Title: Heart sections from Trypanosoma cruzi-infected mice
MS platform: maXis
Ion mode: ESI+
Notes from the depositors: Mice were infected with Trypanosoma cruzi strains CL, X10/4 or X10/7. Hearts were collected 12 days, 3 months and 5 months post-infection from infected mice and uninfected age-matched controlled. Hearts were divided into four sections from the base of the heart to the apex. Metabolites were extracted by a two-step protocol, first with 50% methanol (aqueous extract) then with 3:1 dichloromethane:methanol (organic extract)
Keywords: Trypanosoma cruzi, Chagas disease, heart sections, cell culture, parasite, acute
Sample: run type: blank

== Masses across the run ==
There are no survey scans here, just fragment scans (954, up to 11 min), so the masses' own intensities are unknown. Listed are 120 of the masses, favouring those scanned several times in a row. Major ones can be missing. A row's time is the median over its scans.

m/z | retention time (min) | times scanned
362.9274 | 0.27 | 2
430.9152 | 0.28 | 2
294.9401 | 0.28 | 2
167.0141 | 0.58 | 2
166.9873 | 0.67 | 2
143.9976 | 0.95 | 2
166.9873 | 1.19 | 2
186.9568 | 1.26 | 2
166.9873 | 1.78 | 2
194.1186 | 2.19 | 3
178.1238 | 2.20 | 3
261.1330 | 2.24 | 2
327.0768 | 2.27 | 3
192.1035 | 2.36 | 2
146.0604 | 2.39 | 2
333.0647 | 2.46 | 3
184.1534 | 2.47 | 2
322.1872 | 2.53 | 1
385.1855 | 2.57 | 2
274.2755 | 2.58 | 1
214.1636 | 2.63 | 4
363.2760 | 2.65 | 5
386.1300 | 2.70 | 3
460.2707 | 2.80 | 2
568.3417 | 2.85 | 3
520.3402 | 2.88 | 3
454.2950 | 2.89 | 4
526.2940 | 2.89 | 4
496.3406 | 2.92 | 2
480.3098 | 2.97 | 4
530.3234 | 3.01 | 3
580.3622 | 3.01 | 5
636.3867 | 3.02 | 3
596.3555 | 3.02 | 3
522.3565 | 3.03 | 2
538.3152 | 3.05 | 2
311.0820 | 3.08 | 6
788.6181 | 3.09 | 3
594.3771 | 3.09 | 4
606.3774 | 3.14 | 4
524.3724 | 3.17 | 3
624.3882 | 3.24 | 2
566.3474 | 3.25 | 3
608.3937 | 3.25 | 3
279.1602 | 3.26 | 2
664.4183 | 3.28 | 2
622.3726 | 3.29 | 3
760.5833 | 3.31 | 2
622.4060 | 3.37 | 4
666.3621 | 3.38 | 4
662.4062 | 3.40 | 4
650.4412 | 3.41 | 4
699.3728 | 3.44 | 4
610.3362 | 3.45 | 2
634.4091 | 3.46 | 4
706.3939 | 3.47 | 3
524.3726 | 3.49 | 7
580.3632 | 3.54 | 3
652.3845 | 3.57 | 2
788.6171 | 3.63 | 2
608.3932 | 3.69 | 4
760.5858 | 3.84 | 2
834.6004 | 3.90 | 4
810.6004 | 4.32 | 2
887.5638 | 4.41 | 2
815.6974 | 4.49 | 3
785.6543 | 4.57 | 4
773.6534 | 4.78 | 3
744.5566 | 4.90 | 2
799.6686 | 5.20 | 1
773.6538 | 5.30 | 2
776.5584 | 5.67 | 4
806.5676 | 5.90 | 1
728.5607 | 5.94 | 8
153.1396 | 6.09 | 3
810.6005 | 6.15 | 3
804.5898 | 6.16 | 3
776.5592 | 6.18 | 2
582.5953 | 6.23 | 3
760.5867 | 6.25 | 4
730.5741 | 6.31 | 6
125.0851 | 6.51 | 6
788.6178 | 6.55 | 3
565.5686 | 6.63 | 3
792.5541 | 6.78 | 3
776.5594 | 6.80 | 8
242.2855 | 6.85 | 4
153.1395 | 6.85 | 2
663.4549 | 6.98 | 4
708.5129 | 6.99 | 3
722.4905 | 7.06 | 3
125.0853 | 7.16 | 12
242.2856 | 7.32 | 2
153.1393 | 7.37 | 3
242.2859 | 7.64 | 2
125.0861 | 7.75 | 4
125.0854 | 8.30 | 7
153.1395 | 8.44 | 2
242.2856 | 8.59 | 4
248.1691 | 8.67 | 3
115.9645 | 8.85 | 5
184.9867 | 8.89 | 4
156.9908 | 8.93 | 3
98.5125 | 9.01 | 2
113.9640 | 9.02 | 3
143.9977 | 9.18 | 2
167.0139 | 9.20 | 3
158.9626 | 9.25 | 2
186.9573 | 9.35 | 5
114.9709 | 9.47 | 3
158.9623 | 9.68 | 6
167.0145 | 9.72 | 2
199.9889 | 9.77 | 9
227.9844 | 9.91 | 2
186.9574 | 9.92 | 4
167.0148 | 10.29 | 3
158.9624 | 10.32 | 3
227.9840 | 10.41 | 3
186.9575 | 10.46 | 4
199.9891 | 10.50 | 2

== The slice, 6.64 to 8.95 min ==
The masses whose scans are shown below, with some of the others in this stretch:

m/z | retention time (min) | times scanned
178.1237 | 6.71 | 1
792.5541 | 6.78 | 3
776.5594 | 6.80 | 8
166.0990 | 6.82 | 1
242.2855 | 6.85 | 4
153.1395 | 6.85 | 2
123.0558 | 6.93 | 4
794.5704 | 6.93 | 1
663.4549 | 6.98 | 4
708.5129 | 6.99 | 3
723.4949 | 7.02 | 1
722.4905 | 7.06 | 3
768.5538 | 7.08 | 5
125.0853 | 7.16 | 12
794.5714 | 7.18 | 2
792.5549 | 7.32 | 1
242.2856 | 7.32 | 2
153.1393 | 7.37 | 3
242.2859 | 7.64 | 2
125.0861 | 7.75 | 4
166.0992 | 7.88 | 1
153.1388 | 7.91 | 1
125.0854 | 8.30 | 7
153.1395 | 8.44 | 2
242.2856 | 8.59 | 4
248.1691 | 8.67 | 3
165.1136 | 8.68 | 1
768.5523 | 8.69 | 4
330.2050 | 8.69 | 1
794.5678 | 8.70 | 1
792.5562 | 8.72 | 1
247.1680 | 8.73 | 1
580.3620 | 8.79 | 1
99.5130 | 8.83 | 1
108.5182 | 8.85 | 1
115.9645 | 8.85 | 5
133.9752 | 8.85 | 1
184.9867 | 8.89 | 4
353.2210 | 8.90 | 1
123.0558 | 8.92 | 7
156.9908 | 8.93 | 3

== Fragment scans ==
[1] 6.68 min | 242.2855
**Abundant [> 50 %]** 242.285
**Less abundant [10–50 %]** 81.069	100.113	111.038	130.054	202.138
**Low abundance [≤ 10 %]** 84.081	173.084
Ion formula probably C16H36N+. A better scan would help confirm this.

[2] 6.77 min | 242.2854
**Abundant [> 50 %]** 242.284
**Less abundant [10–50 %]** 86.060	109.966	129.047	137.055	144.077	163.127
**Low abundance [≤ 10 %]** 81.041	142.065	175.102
Ion formula probably C16H36N+.

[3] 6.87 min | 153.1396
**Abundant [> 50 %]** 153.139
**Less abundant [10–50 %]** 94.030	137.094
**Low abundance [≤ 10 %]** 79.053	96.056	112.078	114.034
The ion is C9H17N2+. A better scan would help confirm this.

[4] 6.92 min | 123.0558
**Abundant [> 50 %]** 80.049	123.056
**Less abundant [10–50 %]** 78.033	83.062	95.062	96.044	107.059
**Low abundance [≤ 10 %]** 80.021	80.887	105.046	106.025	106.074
Likely Nicotinamide, NC(=O)c1cccnc1 (C6H6N2O, [M+H]+). A better scan would help confirm this.
Peaks: 80.049 = C5H6N+ (loss of HNCO) | 95.062 = C5H7N2+ (loss of CO) | 96.044 = C5H6NO+ (loss of HCN) | 105.046 = C6H5N2+ (loss of H2O) | 123.056 = C6H7N2O+ (precursor)
Ranked candidates for C6H6N2O [M+H]+: Nicotinamide, NC(=O)c1cccnc1 (82%) | Isonicotinamide, NC(=O)c1ccncc1 (5%) | something else (13%)

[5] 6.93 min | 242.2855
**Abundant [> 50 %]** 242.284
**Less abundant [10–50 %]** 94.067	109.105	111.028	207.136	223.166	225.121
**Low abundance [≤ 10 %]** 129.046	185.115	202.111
The ion is C16H36N+. A better scan would help confirm this.

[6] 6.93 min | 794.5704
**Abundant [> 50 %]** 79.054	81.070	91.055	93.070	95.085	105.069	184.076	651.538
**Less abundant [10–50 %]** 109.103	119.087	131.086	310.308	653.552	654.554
The ion is C45H81NO8P+.
Peaks: 79.054 = C6H7+ | 81.070 = C6H9+ | 91.055 = C7H7+ | 93.070 = C7H9+ | 95.085 = C7H11+ | 105.069 = C8H9+ | 109.103 = C8H13+ | 119.087 = C9H11+ | 131.086 = C10H11+ | 653.552 = C43H73O4+

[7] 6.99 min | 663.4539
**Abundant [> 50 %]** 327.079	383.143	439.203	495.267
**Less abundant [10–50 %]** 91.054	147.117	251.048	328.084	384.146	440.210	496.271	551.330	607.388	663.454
Level 3: C42H63O4P | [M+H]+ | Tris(2,4-di-tert-butylphenyl)phosphate or isomer | CC(C)(C)c1ccc(OP(=O)(Oc2ccc(C(C)(C)C)cc2C(C)(C)C)Oc2ccc(C(C)(C)C)cc2C(C)(C)C)c(C(C)(C)C)c1.
Peaks: 383.143 = C22H24O4P+ | 439.203 = C26H32O4P+ | 495.267 = C30H40O4P+ | 551.330 = C34H48O4P+ | 607.388 = C38H56O4P+ (loss of C4H8) | 663.454 = C42H64O4P+ (precursor)

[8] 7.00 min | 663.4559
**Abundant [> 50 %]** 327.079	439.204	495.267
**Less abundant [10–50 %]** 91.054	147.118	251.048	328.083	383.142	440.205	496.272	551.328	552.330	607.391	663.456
Formula C42H63O4P, ion [M+H]+. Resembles Tris(2,4-di-tert-butylphenyl)phosphate (CC(C)(C)c1ccc(OP(=O)(Oc2ccc(C(C)(C)C)cc2C(C)(C)C)Oc2ccc(C(C)(C)C)cc2C(C)(C)C)c(C(C)(C)C)c1) but not peak for peak; possibly an isomer.
Peaks: 383.142 = C22H24O4P+ | 439.204 = C26H32O4P+ | 495.267 = C30H40O4P+ | 551.328 = C34H48O4P+ | 607.391 = C38H56O4P+ (loss of C4H8) | 663.456 = C42H64O4P+ (precursor)

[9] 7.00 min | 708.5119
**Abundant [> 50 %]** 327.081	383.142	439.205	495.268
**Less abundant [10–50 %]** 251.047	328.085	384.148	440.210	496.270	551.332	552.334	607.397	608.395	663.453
Mass differences fit C2H7N to 663.453. No confident formula. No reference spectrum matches.

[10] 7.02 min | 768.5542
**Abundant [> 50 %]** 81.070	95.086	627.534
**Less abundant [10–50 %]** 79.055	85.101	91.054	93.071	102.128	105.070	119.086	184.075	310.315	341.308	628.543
The ion is C43H79NO8P+. Class: Glycerophospholipids.
Peaks: 79.055 = C6H7+ | 81.070 = C6H9+ | 85.101 = C6H13+ | 91.054 = C7H7+ | 93.071 = C7H9+ | 95.086 = C7H11+ | 102.128 = C6H16N+ | 105.070 = C8H9+ | 119.086 = C9H11+ | 341.308 = C21H41O3+ | 627.534 = C41H71O4+ | 628.543 = C37H75NO4P+

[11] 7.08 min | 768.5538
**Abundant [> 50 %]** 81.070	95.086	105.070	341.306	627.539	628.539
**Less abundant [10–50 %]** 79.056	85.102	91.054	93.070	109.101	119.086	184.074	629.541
The ion is C43H79NO8P+.
Peaks: 79.056 = C6H7+ | 81.070 = C6H9+ | 85.102 = C6H13+ | 91.054 = C7H7+ | 93.070 = C7H9+ | 95.086 = C7H11+ | 105.070 = C8H9+ | 109.101 = C8H13+ | 119.086 = C9H11+ | 341.306 = C21H41O3+ | 627.539 = C41H71O4+

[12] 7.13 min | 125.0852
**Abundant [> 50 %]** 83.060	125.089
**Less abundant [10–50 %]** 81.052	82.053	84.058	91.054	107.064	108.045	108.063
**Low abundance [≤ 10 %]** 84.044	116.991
Fragments with one fitting formula: 84.044 C4H6NO+. No confident formula. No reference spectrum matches.

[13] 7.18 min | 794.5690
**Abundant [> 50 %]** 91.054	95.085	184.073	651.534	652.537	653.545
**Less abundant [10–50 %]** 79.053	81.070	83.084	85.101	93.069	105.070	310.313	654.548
The ion is C45H81NO8P+. A better scan would help confirm this.
Peaks: 81.070 = C6H9+ | 85.101 = C6H13+ | 91.054 = C7H7+ | 93.069 = C7H9+ | 95.085 = C7H11+ | 105.070 = C8H9+

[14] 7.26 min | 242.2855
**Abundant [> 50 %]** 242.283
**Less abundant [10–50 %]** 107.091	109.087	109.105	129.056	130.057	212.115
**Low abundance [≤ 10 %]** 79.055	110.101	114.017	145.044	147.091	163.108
The ion is C16H36N+. A better scan would help confirm this.

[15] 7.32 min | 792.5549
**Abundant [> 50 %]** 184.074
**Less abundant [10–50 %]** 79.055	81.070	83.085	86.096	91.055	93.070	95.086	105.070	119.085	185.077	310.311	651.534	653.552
Ion formula probably C45H79NO8P+.
Peaks: 79.055 = C6H7+ | 81.070 = C6H9+ | 83.085 = C6H11+ | 86.096 = C5H12N+ | 91.055 = C7H7+ | 93.070 = C7H9+ | 95.086 = C7H11+ | 105.070 = C8H9+ | 119.085 = C9H11+ | 310.311 = C20H40NO+ | 653.552 = C43H73O4+

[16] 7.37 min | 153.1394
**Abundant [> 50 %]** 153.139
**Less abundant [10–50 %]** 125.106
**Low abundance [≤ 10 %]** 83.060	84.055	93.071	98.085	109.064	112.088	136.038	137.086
Ion formula probably C9H17N2+.

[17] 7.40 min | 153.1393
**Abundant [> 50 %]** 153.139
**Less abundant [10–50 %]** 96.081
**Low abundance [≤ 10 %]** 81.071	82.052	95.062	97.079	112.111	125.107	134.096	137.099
The ion is C9H17N2+.
Peaks: 81.071 = C6H9+ (loss of C3H8N2) | 96.081 = C6H10N+ (loss of C3H7N) | 112.111 = C7H14N+ (loss of C2H3N) | 125.107 = C7H13N2+ (loss of C2H4) | 153.139 = C9H17N2+ (precursor)

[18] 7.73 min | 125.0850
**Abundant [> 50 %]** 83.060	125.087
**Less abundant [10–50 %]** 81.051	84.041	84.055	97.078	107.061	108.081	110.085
Fragments with one fitting formula: 108.081 C7H10N+. No confident formula. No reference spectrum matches.

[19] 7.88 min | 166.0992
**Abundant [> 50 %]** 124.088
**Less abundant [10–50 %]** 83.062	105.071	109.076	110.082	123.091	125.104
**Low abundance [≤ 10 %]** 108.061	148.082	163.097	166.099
Mass differences fit C2H2O to 124.088. Fragments with one fitting formula: 109.076 C6H9N2+, 105.071 C8H9+. No confident formula. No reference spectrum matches.

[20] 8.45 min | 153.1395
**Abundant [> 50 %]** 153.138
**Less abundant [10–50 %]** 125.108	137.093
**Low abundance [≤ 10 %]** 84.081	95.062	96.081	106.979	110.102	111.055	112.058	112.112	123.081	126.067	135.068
The ion is C9H17N2+.

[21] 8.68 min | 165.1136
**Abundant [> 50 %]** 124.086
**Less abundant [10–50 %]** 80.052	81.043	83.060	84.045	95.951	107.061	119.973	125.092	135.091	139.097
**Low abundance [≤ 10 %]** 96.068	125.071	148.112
The ion is C8H13N4+. A better scan would help confirm this.
Peaks: 83.060 = C4H7N2+ (loss of C4H6N2) | 107.061 = C6H7N2+ (loss of C2H6N2) | 124.086 = C6H10N3+ (loss of C2H3N) | 139.097 = C6H11N4+ (loss of C2H2)

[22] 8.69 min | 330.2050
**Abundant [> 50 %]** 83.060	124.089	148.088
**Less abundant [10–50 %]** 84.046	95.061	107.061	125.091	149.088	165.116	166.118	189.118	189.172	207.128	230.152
Fragments with one fitting formula: 95.061 C5H7N2+, 84.046 C4H6NO+, 83.060 C4H7N2+. No confident formula. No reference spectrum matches.

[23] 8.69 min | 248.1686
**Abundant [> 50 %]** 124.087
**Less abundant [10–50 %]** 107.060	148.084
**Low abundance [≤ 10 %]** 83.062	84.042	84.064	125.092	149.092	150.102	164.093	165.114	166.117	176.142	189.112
The ion is C12H19N6+. The selected precursor is its M+1 isotope peak.

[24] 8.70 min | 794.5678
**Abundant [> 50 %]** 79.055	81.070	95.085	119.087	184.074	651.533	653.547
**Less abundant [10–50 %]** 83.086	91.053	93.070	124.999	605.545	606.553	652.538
Ion formula probably C45H81NO8P+.
Peaks: 79.055 = C6H7+ | 81.070 = C6H9+ | 83.086 = C6H11+ | 91.053 = C7H7+ | 93.070 = C7H9+ | 95.085 = C7H11+ | 119.087 = C9H11+

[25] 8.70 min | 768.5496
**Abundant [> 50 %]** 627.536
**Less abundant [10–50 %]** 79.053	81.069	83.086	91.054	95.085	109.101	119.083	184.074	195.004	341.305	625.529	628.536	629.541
Ion formula probably C43H79NO8P+.
Peaks: 79.053 = C6H7+ | 81.069 = C6H9+ | 83.086 = C6H11+ | 91.054 = C7H7+ | 95.085 = C7H11+ | 109.101 = C8H13+ | 341.305 = C21H41O3+ | 627.536 = C41H71O4+

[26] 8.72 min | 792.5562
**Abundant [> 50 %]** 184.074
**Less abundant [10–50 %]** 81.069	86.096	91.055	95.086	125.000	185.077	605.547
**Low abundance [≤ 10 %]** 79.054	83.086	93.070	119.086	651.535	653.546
Fragments with one fitting formula: 119.086 C9H11+, 95.086 C7H11+, 93.070 C7H9+, 91.055 C7H7+, 86.096 C5H12N+, 83.086 C6H11+. No confident formula. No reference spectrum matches.

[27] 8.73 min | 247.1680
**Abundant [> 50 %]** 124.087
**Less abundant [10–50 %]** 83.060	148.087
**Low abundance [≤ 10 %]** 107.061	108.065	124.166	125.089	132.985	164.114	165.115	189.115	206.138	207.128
Ion formula probably C12H19N6+.
Peaks: 83.060 = C4H7N2+ | 107.061 = C6H7N2+ | 124.087 = C6H10N3+ | 148.087 = C8H10N3+ (loss of C4H9N3)

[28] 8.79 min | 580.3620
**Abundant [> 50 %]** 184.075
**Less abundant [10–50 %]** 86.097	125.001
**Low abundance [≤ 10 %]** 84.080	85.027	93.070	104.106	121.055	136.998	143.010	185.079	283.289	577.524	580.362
Likely formula C28H54NO9P ([M+H]+, ion C28H55NO9P+).
Peaks: 86.097 = C5H12N+ | 143.010 = C2H8O5P+ | 580.362 = C28H55NO9P+ (precursor)

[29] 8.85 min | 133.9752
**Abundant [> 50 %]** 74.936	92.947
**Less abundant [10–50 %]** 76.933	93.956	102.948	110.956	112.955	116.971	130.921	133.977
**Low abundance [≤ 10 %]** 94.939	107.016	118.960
Likely inorganic or metal-containing ion.

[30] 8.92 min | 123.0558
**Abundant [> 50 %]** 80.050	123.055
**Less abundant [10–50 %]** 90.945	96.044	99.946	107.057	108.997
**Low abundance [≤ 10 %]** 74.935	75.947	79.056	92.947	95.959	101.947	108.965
Likely formula C6H6N2O ([M+H]+, ion C6H7N2O+).
Peaks: 80.050 = C5H6N+ (loss of HNCO) | 96.044 = C5H6NO+ (loss of HCN) | 123.055 = C6H7N2O+ (precursor)

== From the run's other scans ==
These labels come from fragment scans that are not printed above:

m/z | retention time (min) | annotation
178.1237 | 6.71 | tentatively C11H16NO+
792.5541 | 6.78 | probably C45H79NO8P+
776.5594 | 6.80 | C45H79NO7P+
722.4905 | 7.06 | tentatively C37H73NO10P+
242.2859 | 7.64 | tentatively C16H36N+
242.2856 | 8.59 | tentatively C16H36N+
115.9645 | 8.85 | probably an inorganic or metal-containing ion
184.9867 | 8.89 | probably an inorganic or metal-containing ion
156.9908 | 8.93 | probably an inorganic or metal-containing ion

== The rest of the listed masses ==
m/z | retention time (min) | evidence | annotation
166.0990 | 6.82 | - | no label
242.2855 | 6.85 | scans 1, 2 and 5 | tentatively C16H36N+
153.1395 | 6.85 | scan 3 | probably C9H17N2+
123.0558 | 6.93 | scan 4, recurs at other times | likely Nicotinamide, C6H6N2O [M+H]+ (perhaps background, or a peak's tail)
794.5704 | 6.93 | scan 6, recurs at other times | C45H81NO8P+ (perhaps background, or a peak's tail)
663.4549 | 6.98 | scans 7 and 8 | tentatively Tris(2,4-di-tert-butylphenyl)phosphate or an isomer, C42H63O4P [M+H]+, usually a lab contaminant
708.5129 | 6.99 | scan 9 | no label
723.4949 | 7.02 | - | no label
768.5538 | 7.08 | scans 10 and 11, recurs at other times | C43H79NO8P+ (perhaps background, or a peak's tail)
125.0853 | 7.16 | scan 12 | no label
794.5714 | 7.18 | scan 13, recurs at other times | probably C45H81NO8P+ (perhaps background, or a peak's tail)
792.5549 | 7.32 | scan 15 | tentatively C45H79NO8P+
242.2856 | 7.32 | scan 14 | probably C16H36N+
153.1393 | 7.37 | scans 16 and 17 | tentatively C9H17N2+
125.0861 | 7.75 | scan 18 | no label
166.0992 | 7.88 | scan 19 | no label
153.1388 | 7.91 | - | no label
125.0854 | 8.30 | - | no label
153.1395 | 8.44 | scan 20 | probably C9H17N2+
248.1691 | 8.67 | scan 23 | perhaps an isotope peak of C12H19N6+
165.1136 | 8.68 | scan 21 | probably C8H13N4+
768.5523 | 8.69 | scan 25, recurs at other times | tentatively C43H79NO8P+ (perhaps background, or a peak's tail)
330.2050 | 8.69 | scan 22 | no label
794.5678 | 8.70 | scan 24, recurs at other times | tentatively C45H81NO8P+ (perhaps background, or a peak's tail)
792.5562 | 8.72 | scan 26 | no label
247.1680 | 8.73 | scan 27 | tentatively C12H19N6+
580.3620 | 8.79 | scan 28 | probably C28H54NO9P [M+H]+
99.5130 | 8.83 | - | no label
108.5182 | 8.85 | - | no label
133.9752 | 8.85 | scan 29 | probably an inorganic or metal-containing ion
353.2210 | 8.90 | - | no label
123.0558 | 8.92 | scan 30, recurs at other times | probably C6H6N2O [M+H]+ (perhaps background, or a peak's tail)